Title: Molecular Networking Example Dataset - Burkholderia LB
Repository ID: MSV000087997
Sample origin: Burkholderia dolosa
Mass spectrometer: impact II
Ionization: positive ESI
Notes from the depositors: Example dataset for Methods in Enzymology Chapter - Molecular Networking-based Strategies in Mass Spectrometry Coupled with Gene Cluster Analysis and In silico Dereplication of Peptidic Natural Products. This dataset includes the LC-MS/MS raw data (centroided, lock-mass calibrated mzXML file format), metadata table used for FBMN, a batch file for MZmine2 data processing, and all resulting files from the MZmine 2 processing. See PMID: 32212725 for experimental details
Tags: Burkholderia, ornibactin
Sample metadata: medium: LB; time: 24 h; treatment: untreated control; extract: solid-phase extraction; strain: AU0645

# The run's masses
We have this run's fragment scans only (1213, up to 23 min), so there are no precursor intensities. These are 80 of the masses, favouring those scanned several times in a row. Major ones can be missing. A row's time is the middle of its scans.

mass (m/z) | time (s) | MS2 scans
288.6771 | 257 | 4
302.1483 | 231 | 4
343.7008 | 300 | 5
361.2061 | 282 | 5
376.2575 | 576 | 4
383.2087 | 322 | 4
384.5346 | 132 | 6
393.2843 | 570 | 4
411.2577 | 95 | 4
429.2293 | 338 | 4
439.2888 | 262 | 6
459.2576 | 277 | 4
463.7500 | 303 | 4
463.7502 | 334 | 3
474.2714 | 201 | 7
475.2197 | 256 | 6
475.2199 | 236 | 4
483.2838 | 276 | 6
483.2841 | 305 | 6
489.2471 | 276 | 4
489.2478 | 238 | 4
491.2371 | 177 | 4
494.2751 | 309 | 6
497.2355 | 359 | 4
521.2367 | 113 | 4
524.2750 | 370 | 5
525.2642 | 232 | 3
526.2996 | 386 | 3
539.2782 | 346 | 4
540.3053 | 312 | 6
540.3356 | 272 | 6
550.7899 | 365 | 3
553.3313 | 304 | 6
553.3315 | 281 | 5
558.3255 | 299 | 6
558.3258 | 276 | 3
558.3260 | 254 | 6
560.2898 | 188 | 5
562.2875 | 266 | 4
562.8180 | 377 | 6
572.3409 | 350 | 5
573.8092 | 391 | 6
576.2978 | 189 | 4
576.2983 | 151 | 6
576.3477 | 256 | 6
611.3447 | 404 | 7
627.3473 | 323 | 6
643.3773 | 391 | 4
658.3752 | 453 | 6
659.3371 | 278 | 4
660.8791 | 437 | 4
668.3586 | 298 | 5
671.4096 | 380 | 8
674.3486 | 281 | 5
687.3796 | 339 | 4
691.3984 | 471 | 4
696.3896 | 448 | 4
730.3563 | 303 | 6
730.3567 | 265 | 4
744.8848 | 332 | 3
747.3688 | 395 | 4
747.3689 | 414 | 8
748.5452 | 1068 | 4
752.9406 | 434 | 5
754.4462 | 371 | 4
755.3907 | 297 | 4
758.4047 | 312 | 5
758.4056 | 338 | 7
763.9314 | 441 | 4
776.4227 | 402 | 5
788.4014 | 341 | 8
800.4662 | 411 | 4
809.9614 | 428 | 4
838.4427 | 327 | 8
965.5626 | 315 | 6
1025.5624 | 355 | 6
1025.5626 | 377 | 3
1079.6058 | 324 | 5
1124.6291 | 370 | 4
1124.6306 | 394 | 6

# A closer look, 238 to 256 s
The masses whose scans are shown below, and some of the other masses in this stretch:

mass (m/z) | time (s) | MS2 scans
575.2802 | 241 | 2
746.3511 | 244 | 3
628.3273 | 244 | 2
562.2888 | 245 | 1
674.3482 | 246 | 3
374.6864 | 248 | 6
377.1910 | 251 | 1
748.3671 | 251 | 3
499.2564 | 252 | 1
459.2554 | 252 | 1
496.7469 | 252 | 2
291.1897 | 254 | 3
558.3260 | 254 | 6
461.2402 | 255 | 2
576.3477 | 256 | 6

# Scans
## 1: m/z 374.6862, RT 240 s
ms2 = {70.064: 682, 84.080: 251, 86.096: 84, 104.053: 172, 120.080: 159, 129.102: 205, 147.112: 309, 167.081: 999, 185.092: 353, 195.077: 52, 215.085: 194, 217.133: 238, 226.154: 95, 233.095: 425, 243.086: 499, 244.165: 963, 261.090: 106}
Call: Low-mass fragments fit 86.096 C5H12N+, 84.080 C5H10N+, 70.064 C4H8N+. Often a marker: 84.080 (lysine or pipecolate immonium), 70.064 (proline immonium); isomers are possible.

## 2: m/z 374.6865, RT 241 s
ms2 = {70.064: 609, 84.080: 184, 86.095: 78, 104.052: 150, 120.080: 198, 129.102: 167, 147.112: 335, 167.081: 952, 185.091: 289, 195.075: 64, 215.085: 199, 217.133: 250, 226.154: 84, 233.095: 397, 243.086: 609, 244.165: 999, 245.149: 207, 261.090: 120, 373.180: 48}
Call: Low-mass fragments fit 86.095 C5H12N+, 84.080 C5H10N+, 70.064 C4H8N+. Often a marker: 84.080 (lysine or pipecolate immonium), 70.064 (proline immonium); isomers are possible.

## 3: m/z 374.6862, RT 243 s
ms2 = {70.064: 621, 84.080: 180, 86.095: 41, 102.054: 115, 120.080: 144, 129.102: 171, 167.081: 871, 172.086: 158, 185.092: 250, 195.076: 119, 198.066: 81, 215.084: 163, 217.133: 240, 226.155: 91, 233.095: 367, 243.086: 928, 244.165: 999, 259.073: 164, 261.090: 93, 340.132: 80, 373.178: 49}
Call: Low-mass fragments fit 102.054 C4H8NO2+, 84.080 C5H10N+, 70.064 C4H8N+. Often a marker: 84.080 (lysine or pipecolate immonium), 70.064 (proline immonium); isomers are possible.

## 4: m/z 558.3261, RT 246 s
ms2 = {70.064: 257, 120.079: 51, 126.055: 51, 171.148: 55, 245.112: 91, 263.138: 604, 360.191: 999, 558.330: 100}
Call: [M+H]+ of C29H43N5O6; probably CC(C)C(N)C(=O)NC(C(=O)N1CCCC1C(=O)N1CCCC1C(=O)NC(Cc1ccccc1)C(=O)O)C(C)C or a near isomer. Class: Polypeptides.
Fragment ions:
- 558.330: C29H44N5O6+ (precursor)
- 360.191: C19H26N3O4+ (loss of C10H18N2O2)
- 263.138: C14H19N2O3+
- 245.112: C10H17N2O5+
- 171.148: C9H19N2O+
- 126.055: C6H8NO2+
- 120.079: C8H10N+
- 70.064: C4H8N+

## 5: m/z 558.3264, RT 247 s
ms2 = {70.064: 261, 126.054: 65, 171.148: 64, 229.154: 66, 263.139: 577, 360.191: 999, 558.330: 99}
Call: [M+H]+ of C29H43N5O6; probably CC(C)C(N)C(=O)NC(C(=O)N1CCCC1C(=O)N1CCCC1C(=O)NC(Cc1ccccc1)C(=O)O)C(C)C or a near isomer. Class: Polypeptides.
Fragment ions:
- 558.330: C29H44N5O6+ (precursor)
- 360.191: C19H26N3O4+ (loss of C10H18N2O2)
- 263.139: C14H19N2O3+
- 229.154: C11H21N2O3+
- 171.148: C9H19N2O+
- 126.054: C6H8NO2+
- 70.064: C4H8N+

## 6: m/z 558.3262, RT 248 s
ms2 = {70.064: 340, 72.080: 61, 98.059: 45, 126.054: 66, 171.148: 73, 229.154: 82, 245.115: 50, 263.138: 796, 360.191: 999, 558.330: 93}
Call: [M+H]+ of C29H43N5O6; probably CC(C)C(N)C(=O)NC(C(=O)N1CCCC1C(=O)N1CCCC1C(=O)NC(Cc1ccccc1)C(=O)O)C(C)C or a near isomer. Class: Polypeptides.
Fragment ions:
- 558.330: C29H44N5O6+ (precursor)
- 360.191: C19H26N3O4+ (loss of C10H18N2O2)
- 263.138: C14H19N2O3+
- 245.115: C15H17O3+
- 229.154: C11H21N2O3+
- 171.148: C9H19N2O+
- 126.054: C6H8NO2+
- 98.059: C5H8NO+
- 72.080: C4H10N+
- 70.064: C4H8N+

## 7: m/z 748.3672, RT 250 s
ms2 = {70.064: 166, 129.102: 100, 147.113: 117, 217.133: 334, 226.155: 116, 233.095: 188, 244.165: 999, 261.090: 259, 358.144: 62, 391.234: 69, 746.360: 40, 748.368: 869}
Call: [M+H]+ of C35H53N7O9S; probably CSCCC(NC(=O)C(N)CCC(=O)O)C(=O)N1CCCC1C(=O)NC(Cc1ccccc1)C(=O)N1CCCC1C(=O)NC(CCCCN)C(=O)O or a near isomer.
Fragment ions:
- 748.368: C35H54N7O9S+ (precursor)
- 244.165: C11H22N3O3+
- 226.155: C11H20N3O2+
- 217.133: C13H17N2O+
- 147.113: C6H15N2O2+
- 129.102: C6H13N2O+
- 70.064: C4H8N+

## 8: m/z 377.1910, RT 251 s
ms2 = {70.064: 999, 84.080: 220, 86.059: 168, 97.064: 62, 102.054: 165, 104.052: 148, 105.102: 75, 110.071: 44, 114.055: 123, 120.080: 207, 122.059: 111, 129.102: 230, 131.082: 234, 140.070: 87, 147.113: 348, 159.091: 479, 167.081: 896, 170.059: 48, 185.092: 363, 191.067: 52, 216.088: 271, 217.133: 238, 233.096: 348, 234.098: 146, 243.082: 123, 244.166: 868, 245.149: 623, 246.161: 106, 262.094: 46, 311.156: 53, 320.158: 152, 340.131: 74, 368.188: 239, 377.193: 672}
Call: Formula candidates: C16H29N2O8+, score 0.18. Neutral losses: C5H8O4 to 245.149. Low-mass fragments fit 105.102 C4H13N2O+, 102.054 C4H8NO2+, 86.059 C4H8NO+, 84.080 C5H10N+, 70.064 C4H8N+. Often a marker: 84.080 (lysine or pipecolate immonium), 70.064 (proline immonium); isomers are possible.

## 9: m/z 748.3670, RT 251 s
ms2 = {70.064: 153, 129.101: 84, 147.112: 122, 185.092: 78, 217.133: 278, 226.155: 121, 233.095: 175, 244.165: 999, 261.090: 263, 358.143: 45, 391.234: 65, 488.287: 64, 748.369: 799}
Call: [M+H]+ of C35H53N7O9S; probably CSCCC(NC(=O)C(N)CCC(=O)O)C(=O)N1CCCC1C(=O)NC(Cc1ccccc1)C(=O)N1CCCC1C(=O)NC(CCCCN)C(=O)O or a near isomer. Class: Polypeptides.
Fragment ions:
- 748.369: C35H54N7O9S+ (precursor)
- 244.165: C11H22N3O3+
- 226.155: C11H20N3O2+
- 217.133: C13H17N2O+
- 185.092: C8H13N2O3+
- 147.112: C6H15N2O2+
- 129.101: C6H13N2O+
- 70.064: C4H8N+

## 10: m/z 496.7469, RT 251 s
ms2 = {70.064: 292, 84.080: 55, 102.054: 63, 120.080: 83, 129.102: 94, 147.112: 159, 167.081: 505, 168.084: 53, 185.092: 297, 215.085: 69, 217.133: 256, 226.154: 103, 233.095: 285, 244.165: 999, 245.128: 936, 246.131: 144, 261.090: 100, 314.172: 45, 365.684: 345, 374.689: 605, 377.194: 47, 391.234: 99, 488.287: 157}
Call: Low-mass fragments fit 102.054 C4H8NO2+, 84.080 C5H10N+, 70.064 C4H8N+. Often a marker: 70.064 (proline immonium); isomers are possible.

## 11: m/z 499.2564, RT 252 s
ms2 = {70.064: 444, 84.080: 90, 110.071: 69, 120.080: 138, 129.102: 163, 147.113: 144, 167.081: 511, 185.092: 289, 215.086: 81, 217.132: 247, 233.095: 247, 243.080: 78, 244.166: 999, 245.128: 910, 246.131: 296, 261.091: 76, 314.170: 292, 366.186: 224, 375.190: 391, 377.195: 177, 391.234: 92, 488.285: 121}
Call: Ion formula probably C20H35N8O7+. The call may need more than this one scan.
Fragment ions:
- 377.195: C17H25N6O4+ (loss of C3H10N2O3)
- 366.186: C15H24N7O4+ (loss of C5H11NO3)
- 314.170: C14H24N3O5+ (loss of C6H11N5O2)
- 245.128: C14H17N2O2+
- 244.166: C11H22N3O3+
- 217.132: C13H17N2O+
- 185.092: C8H13N2O3+
- 167.081: C8H11N2O2+
- 147.113: C6H15N2O2+
- 129.102: C6H13N2O+
- 120.080: C8H10N+
- 110.071: C5H8N3+
- 84.080: C5H10N+
- 70.064: C4H8N+

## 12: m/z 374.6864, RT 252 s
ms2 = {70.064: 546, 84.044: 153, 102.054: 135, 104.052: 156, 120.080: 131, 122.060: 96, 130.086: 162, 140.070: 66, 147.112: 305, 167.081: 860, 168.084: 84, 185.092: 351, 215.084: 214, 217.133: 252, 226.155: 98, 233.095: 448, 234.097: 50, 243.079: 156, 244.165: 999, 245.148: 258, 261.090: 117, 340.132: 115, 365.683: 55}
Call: Low-mass fragments fit 102.054 C4H8NO2+, 70.064 C4H8N+. Often a marker: 70.064 (proline immonium); isomers are possible.

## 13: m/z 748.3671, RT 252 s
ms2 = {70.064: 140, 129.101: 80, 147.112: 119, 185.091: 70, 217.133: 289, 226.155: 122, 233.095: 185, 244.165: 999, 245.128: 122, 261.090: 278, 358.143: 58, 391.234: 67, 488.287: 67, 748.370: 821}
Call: [M+H]+ of C35H53N7O9S; probably CSCCC(NC(=O)C(N)CCC(=O)O)C(=O)N1CCCC1C(=O)NC(Cc1ccccc1)C(=O)N1CCCC1C(=O)NC(CCCCN)C(=O)O or a near isomer. Class: Polypeptides.
Fragment ions:
- 748.370: C35H54N7O9S+ (precursor)
- 245.128: C14H17N2O2+
- 244.165: C11H22N3O3+
- 226.155: C11H20N3O2+
- 217.133: C13H17N2O+
- 185.091: C8H13N2O3+
- 147.112: C6H15N2O2+
- 129.101: C6H13N2O+
- 70.064: C4H8N+

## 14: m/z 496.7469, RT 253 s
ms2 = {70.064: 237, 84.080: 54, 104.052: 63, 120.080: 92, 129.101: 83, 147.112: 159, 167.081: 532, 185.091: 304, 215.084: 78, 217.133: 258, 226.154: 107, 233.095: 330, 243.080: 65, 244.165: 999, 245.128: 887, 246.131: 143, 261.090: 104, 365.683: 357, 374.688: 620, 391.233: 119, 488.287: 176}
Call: Low-mass fragments fit 84.080 C5H10N+, 70.064 C4H8N+. Often a marker: 70.064 (proline immonium); isomers are possible.

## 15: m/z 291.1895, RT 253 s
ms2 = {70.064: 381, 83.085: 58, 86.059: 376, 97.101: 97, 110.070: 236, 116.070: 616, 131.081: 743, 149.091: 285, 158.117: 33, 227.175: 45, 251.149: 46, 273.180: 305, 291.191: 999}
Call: Ion formula probably C13H27N2O5+.
Fragment ions:
- 291.191: C13H27N2O5+ (precursor)
- 273.180: C13H25N2O4+ (loss of H2O)
- 227.175: C12H23N2O2+ (loss of CH2O2 + H2O)
- 158.117: C8H16NO2+ (loss of C5H11NO3)
- 149.091: C5H13N2O3+ (loss of C8H14O2)
- 131.081: C5H11N2O2+ (loss of C8H16O3)
- 116.070: C5H10NO2+ (loss of C8H17NO3)
- 97.101: C7H13+ (loss of C6H14N2O5)
- 86.059: C4H8NO+
- 83.085: C6H11+
- 70.064: C4H8N+
Candidates for C13H26N2O5 [M+H]+, with the chance of each:
- CCCCCC(O)CC(=O)N(O)CCCC(N)C(=O)O (in silico) (0.15)
- none of these (0.85)

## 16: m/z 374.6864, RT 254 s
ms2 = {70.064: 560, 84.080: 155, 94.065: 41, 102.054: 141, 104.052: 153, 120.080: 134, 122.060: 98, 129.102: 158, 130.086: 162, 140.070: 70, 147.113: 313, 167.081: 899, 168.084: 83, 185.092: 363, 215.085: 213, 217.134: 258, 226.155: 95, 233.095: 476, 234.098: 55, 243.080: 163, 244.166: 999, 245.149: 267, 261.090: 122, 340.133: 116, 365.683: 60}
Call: Low-mass fragments fit 102.054 C4H8NO2+, 84.080 C5H10N+, 70.064 C4H8N+. Often a marker: 84.080 (lysine or pipecolate immonium), 70.064 (proline immonium); isomers are possible.

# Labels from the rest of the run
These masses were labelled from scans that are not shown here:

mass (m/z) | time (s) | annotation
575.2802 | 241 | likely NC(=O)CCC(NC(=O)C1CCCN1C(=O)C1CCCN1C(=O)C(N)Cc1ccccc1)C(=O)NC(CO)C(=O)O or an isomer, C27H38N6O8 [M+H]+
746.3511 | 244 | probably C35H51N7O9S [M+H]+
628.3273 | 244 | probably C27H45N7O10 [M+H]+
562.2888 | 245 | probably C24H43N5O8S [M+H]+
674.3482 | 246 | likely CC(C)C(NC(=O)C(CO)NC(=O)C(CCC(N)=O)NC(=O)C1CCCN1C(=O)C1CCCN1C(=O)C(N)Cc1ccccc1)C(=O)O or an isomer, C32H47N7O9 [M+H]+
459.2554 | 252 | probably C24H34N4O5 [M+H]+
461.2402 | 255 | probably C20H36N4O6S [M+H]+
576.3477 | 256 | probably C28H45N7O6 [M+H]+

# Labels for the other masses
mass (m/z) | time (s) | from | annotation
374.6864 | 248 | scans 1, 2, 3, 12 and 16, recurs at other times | unknown (perhaps background, or a peak's tail)
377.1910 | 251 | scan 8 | unknown
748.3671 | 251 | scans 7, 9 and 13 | likely CSCCC(NC(=O)C(N)CCC(=O)O)C(=O)N1CCCC1C(=O)NC(Cc1ccccc1)C(=O)N1CCCC1C(=O)NC(CCCCN)C(=O)O or an isomer, C35H53N7O9S [M+H]+
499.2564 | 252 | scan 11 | tentatively C20H35N8O7+
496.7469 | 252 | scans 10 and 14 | unknown
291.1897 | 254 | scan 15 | tentatively C13H27N2O5+
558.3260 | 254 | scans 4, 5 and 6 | likely CC(C)C(N)C(=O)NC(C(=O)N1CCCC1C(=O)N1CCCC1C(=O)NC(Cc1ccccc1)C(=O)O)C(C)C or an isomer, C29H43N5O6 [M+H]+